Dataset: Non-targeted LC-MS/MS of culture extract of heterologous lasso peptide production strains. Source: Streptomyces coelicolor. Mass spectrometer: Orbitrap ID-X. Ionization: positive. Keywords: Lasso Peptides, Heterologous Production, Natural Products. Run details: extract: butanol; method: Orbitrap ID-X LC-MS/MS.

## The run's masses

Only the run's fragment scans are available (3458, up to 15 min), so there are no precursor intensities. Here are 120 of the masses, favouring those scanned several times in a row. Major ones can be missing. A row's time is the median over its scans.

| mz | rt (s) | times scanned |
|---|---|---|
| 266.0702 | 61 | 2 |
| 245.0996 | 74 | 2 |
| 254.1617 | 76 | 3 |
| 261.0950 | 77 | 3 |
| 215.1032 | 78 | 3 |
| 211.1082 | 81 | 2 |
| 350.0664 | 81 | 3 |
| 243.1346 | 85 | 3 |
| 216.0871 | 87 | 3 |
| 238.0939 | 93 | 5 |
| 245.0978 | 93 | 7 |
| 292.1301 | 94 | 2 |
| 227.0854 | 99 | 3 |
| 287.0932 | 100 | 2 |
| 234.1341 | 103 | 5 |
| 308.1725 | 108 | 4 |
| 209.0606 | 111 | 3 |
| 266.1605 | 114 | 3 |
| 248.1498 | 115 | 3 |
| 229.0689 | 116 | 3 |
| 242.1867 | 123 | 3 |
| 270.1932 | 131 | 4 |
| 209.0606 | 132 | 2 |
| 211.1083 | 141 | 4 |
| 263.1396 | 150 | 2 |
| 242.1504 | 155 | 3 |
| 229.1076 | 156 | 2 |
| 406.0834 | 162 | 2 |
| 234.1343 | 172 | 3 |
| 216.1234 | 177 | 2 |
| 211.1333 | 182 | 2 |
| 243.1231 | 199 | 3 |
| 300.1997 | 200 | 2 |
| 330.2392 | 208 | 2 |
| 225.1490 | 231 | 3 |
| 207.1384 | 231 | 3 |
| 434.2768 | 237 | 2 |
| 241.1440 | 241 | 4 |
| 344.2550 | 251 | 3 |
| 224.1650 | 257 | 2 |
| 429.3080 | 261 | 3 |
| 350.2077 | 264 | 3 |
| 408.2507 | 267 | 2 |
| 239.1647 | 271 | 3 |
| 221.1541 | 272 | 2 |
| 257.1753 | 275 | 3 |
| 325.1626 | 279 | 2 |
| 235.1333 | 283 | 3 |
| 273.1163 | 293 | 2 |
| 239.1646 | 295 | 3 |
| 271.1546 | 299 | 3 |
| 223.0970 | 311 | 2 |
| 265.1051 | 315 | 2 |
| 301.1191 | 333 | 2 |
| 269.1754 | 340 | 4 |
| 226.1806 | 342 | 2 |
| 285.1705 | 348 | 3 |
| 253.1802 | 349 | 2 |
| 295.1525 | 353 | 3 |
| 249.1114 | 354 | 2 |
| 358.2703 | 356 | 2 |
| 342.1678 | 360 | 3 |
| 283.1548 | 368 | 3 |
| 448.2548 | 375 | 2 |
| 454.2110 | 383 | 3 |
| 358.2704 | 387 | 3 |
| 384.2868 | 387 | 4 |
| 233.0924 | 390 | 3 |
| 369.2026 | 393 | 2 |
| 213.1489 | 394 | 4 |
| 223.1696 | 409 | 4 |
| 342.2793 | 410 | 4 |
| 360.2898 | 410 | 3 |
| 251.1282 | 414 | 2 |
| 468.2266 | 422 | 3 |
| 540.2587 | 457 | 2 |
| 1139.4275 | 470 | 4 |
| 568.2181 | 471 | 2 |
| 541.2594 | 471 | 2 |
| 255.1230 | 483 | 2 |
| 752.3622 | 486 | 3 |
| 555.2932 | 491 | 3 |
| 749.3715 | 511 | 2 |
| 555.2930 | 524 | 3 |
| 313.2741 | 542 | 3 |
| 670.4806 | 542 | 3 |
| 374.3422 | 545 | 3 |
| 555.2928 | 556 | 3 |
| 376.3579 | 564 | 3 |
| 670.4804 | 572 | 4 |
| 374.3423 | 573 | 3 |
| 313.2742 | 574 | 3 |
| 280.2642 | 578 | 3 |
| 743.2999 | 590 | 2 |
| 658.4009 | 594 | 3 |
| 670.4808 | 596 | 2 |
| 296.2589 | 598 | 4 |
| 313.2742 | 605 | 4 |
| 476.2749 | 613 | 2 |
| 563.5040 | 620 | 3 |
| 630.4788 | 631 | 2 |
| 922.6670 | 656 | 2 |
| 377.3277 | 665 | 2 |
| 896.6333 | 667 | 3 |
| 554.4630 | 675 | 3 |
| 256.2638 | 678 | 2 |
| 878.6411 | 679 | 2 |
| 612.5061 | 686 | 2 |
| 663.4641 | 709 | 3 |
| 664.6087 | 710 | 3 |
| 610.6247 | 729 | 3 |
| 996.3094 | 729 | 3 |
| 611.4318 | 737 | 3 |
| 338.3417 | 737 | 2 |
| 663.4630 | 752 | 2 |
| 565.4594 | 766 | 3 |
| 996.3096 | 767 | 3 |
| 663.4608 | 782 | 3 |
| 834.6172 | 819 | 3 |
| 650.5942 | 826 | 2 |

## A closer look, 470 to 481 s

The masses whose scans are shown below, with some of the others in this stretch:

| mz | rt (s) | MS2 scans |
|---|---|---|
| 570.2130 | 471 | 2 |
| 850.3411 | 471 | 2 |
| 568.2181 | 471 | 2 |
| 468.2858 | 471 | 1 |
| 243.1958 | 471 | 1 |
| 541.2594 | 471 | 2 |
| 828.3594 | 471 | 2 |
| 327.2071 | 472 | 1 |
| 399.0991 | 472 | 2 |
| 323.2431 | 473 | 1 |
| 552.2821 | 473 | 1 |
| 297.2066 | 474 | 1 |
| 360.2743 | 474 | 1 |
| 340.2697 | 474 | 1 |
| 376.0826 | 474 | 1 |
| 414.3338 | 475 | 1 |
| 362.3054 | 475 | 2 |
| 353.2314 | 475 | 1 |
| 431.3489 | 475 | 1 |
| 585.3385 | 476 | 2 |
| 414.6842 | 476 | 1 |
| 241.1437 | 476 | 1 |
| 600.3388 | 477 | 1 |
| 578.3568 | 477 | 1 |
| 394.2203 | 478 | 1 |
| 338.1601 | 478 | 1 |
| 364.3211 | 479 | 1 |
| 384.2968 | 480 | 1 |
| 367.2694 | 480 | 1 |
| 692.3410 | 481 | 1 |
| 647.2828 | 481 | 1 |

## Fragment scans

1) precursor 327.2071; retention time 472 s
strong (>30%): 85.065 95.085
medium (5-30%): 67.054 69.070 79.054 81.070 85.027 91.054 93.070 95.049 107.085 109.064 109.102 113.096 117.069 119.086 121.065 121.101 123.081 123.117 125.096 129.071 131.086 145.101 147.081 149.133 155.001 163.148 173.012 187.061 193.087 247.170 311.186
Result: Ion formula probably C20H27N2O2+.
Fragment ions: 67.054 C5H7+; 69.070 C5H9+; 79.054 C6H7+; 81.070 C6H9+; 85.027 C4H5O2+; 85.065 C5H9O+; 91.054 C7H7+; 93.070 C7H9+; 95.049 C6H7O+; 95.085 C7H11+; 107.085 C8H11+; 109.064 C7H9O+; 109.102 C8H13+; 113.096 C7H13O+; 117.069 C9H9+; 119.086 C9H11+; 121.065 C8H9O+; 121.101 C9H13+; 123.081 C8H11O+; 123.117 C9H15+; 125.096 C8H13O+; 129.071 C10H9+ (C10H18N2O2 lost); 131.086 C10H11+ (C10H16N2O2 lost); 145.101 C11H13+ (C9H14N2O2 lost); 147.081 C10H11O+ (C10H16N2O lost); 149.133 C11H17+ (C9H10N2O2 lost); 163.148 C12H19+ (C8H8N2O2 lost); 247.170 C16H23O2+ (C4H4N2 lost)

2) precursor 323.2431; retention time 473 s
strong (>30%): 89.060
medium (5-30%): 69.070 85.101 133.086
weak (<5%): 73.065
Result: C16H35O6+; most likely C16H34O6 as [M+H]+. No structure assigned. Likely class: Organooxygen compounds.
Fragment ions: 69.070 C5H9+; 73.065 C4H9O+; 85.101 C6H13+; 89.060 C4H9O2+; 133.086 C6H13O3+ (C10H22O3 lost)
Structure candidates for C16H34O6 [M+H]+, most likely first: 2-[2-[2-[2-(2-hexoxyethoxy)ethoxy]ethoxy]ethoxy]ethanol, CCCCCCOCCOCCOCCOCCOCCO (0.49); CC(C)CCCOCCOCCOCCOCCOCCO (0.13); CCC(C)CCOCCOCCOCCOCCOCCO (0.10); something else (0.28)

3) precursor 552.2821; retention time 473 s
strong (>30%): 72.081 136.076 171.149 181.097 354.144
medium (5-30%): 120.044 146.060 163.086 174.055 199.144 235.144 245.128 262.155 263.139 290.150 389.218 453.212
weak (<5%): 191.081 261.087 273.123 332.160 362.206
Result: Composition C29H38N5O6+; not identified further.
Fragment ions: 72.081 C4H10N+; 120.044 C7H6NO+; 136.076 C8H10NO+; 146.060 C9H8NO+; 163.086 C9H11N2O+; 171.149 C9H19N2O+; 174.055 C10H8NO2+; 181.097 C9H13N2O2+; 191.081 C10H11N2O2+; 199.144 C10H19N2O2+; 235.144 C13H19N2O2+; 245.128 C14H17N2O2+; 261.087 C13H13N2O4+; 262.155 C14H20N3O2+; 263.139 C14H19N2O3+; 273.123 C15H17N2O3+; 290.150 C15H20N3O3+; 332.160 C17H22N3O4+; 354.144 C19H20N3O4+ (C10H18N2O2 lost); 362.206 C19H28N3O4+ (C10H10N2O2 lost); 389.218 C20H29N4O4+ (C9H9NO2 lost); 453.212 C24H29N4O5+ (C5H9NO lost)

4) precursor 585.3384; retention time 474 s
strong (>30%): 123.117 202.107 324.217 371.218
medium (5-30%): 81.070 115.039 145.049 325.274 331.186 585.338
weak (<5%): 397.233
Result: By mass alone: 123.117 C9H15+, 115.039 C5H7O3+, 81.070 C6H9+.

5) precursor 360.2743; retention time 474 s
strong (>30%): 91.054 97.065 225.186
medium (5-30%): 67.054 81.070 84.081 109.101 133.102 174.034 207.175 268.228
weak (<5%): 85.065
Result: By mass alone: 133.102 C10H13+, 109.101 C8H13+, 97.065 C6H9O+, 91.054 C7H7+, 84.081 C5H10N+, 81.070 C6H9+, 67.054 C5H7+. Possible markers: 91.054 (benzyl or tropylium), 84.081 (lysine or pipecolate immonium).

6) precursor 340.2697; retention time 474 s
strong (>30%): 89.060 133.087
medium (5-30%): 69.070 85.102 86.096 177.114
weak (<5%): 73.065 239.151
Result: Elutes with scan 2, and the two masses fit one molecule, C16H34O6, as [M+H]+ there and [M+NH4]+ here. So this ion is probably C16H38NO6+.
Fragment ions: 69.070 C5H9+; 73.065 C4H9O+; 85.102 C6H13+; 89.060 C4H9O2+; 133.087 C6H13O3+

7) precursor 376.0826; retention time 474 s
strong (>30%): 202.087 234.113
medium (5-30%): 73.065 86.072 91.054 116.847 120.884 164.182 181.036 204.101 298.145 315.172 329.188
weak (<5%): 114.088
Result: By mass alone: 91.054 C7H7+, 73.065 C4H9O+.

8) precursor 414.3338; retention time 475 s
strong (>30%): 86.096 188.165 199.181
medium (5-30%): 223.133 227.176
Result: C22H44N3O4+; most likely C22H43N3O4 as [M+H]+. No structure assigned. Likely class: Polypeptides.
Fragment ions: 86.096 C5H12N+; 188.165 C10H22NO2+; 199.181 C11H23N2O+; 223.133 C13H19O3+; 227.176 C12H23N2O2+ (C10H21NO2 lost)

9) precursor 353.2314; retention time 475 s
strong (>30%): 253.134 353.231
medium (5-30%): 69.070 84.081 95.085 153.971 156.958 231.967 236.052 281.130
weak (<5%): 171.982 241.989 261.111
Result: By mass alone: 95.085 C7H11+, 84.081 C5H10N+, 69.070 C5H9+. Possible markers: 84.081 (lysine or pipecolate immonium).

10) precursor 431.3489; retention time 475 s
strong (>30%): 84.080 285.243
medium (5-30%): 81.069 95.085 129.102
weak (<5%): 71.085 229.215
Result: Ion formula probably C23H47N2O5+.
Fragment ions: 71.085 C5H11+; 81.069 C6H9+; 84.080 C5H10N+; 95.085 C7H11+; 129.102 C6H13N2O+; 229.215 C14H29O2+; 285.243 C17H33O3+ (C6H14N2O2 lost)
Structure candidates for C23H46N2O5 [M+H]+, most likely first: CCCCCCCCCCCCCC(=O)OCC(O)COC(=O)C(N)CCCCN (0.28); something else (0.72)

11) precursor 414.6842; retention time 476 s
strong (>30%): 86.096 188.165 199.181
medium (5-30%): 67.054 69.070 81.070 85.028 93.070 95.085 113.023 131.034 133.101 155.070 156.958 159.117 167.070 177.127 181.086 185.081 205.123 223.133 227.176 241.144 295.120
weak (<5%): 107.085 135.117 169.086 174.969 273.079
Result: By mass alone: 159.117 C12H15+, 155.070 C8H11O3+, 133.101 C10H13+, 113.023 C5H5O3+, 95.085 C7H11+, 93.070 C7H9+, 86.096 C5H12N+, 85.028 C4H5O2+, 81.070 C6H9+, 69.070 C5H9+, 67.054 C5H7+. Possible markers: 86.096 (leucine or isoleucine immonium).

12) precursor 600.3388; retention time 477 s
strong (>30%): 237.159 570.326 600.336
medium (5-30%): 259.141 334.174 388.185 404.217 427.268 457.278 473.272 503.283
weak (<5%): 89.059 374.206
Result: Ion formula probably C30H50NO11+. This ion alone may not settle the call.
Fragment ions: 89.059 C4H9O2+; 427.268 C23H39O7+ (C7H11NO4 lost); 457.278 C24H41O8+ (C6H9NO3 lost); 473.272 C24H41O9+ (C6H9NO2 lost); 570.326 C29H48NO10+ (CH2O lost); 600.336 precursor

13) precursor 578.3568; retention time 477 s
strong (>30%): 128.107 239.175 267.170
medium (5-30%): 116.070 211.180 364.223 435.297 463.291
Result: By mass alone: 128.107 C7H14NO+, 116.070 C5H10NO2+.

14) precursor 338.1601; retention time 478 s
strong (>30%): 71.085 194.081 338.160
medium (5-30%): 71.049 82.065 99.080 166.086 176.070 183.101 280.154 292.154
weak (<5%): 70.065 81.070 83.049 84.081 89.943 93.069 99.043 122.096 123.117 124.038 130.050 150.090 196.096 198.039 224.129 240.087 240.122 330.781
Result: Composition C17H24NO6+; not identified further. Likely class: Carboxylic acids and derivatives.
Fragment ions: 70.065 C4H8N+; 71.049 C4H7O+; 71.085 C5H11+; 81.070 C6H9+; 82.065 C5H8N+; 83.049 C5H7O+; 84.081 C5H10N+; 93.069 C7H9+; 99.043 C5H7O2+; 99.080 C6H11O+; 122.096 C8H12N+; 123.117 C9H15+; 130.050 C5H8NO3+; 150.090 C9H12NO+ (C8H12O5 lost); 166.086 C9H12NO2+ (C8H12O4 lost); 176.070 C10H10NO2+ (C7H14O4 lost); 183.101 C10H15O3+ (C7H9NO3 lost); 194.081 C10H12NO3+ (C7H12O3 lost); 196.096 C10H14NO3+ (C7H10O3 lost); 198.039 C8H8NO5+ (C9H16O lost); 224.129 C12H18NO3+ (C5H6O3 lost); 240.087 C11H14NO5+ (C6H10O lost); 280.154 C15H22NO4+ (C2H2O2 lost); 292.154 C16H22NO4+ (CH2O2 lost); 338.160 precursor

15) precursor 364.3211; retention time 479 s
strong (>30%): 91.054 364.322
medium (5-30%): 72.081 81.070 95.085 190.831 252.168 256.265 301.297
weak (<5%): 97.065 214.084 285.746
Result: C23H42NO2+; most likely C23H42NO2 as [M]+. No structure assigned. Likely class: Benzene and substituted derivatives.
Fragment ions: 72.081 C4H10N+; 81.070 C6H9+; 91.054 C7H7+; 95.085 C7H11+; 97.065 C6H9O+; 364.322 precursor

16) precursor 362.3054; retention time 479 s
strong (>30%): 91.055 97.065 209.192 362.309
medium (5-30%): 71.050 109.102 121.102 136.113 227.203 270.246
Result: Composition C23H40NO2+; not identified further. Likely class: Benzene and substituted derivatives.
Fragment ions: 71.050 C4H7O+; 91.055 C7H7+; 97.065 C6H9O+; 109.102 C8H13+; 121.102 C9H13+; 362.309 precursor

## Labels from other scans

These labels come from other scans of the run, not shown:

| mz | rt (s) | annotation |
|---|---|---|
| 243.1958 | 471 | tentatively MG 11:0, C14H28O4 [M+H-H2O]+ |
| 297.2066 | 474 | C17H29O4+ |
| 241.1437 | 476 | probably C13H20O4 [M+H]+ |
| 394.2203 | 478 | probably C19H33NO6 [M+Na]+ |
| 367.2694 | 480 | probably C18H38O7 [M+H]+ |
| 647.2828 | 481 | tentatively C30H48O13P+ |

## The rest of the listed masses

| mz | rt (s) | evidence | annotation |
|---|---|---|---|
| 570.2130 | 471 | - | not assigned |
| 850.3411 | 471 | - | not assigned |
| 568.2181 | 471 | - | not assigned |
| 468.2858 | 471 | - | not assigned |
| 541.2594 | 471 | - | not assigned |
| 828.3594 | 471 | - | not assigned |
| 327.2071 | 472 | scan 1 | tentatively C20H27N2O2+ |
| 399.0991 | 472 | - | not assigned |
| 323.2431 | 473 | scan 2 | probably C16H34O6 [M+H]+ |
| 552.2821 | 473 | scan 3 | C29H38N5O6+ |
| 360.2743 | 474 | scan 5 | not assigned |
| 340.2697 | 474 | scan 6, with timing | probably [M+NH4]+ of the molecule that gives 323.2431 (C16H34O6) |
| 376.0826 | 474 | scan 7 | not assigned |
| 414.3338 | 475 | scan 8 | probably C22H43N3O4 [M+H]+ |
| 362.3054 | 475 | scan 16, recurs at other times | C23H40NO2+ (perhaps background, or a peak's tail) |
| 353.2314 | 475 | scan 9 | not assigned |
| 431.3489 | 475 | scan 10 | tentatively C23H47N2O5+ |
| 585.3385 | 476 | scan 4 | not assigned |
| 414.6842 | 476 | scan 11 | not assigned |
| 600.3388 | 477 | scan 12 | tentatively C30H50NO11+ |
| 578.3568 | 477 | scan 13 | not assigned |
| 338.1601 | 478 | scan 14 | C17H24NO6+ |
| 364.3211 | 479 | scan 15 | probably C23H42NO2 [M]+ |
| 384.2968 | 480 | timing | probably [M+NH4]+ of the molecule that gives 367.2694 (C18H38O7) |
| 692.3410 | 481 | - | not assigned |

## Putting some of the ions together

- At 473 s, 2 masses probably come from one molecule, C16H34O6: 323.2431 [M+H]+ and 340.2697 [M+NH4]+.
- At 480 s, 2 masses probably come from one molecule, C18H38O7: 367.2694 [M+H]+ and 384.2968 [M+NH4]+.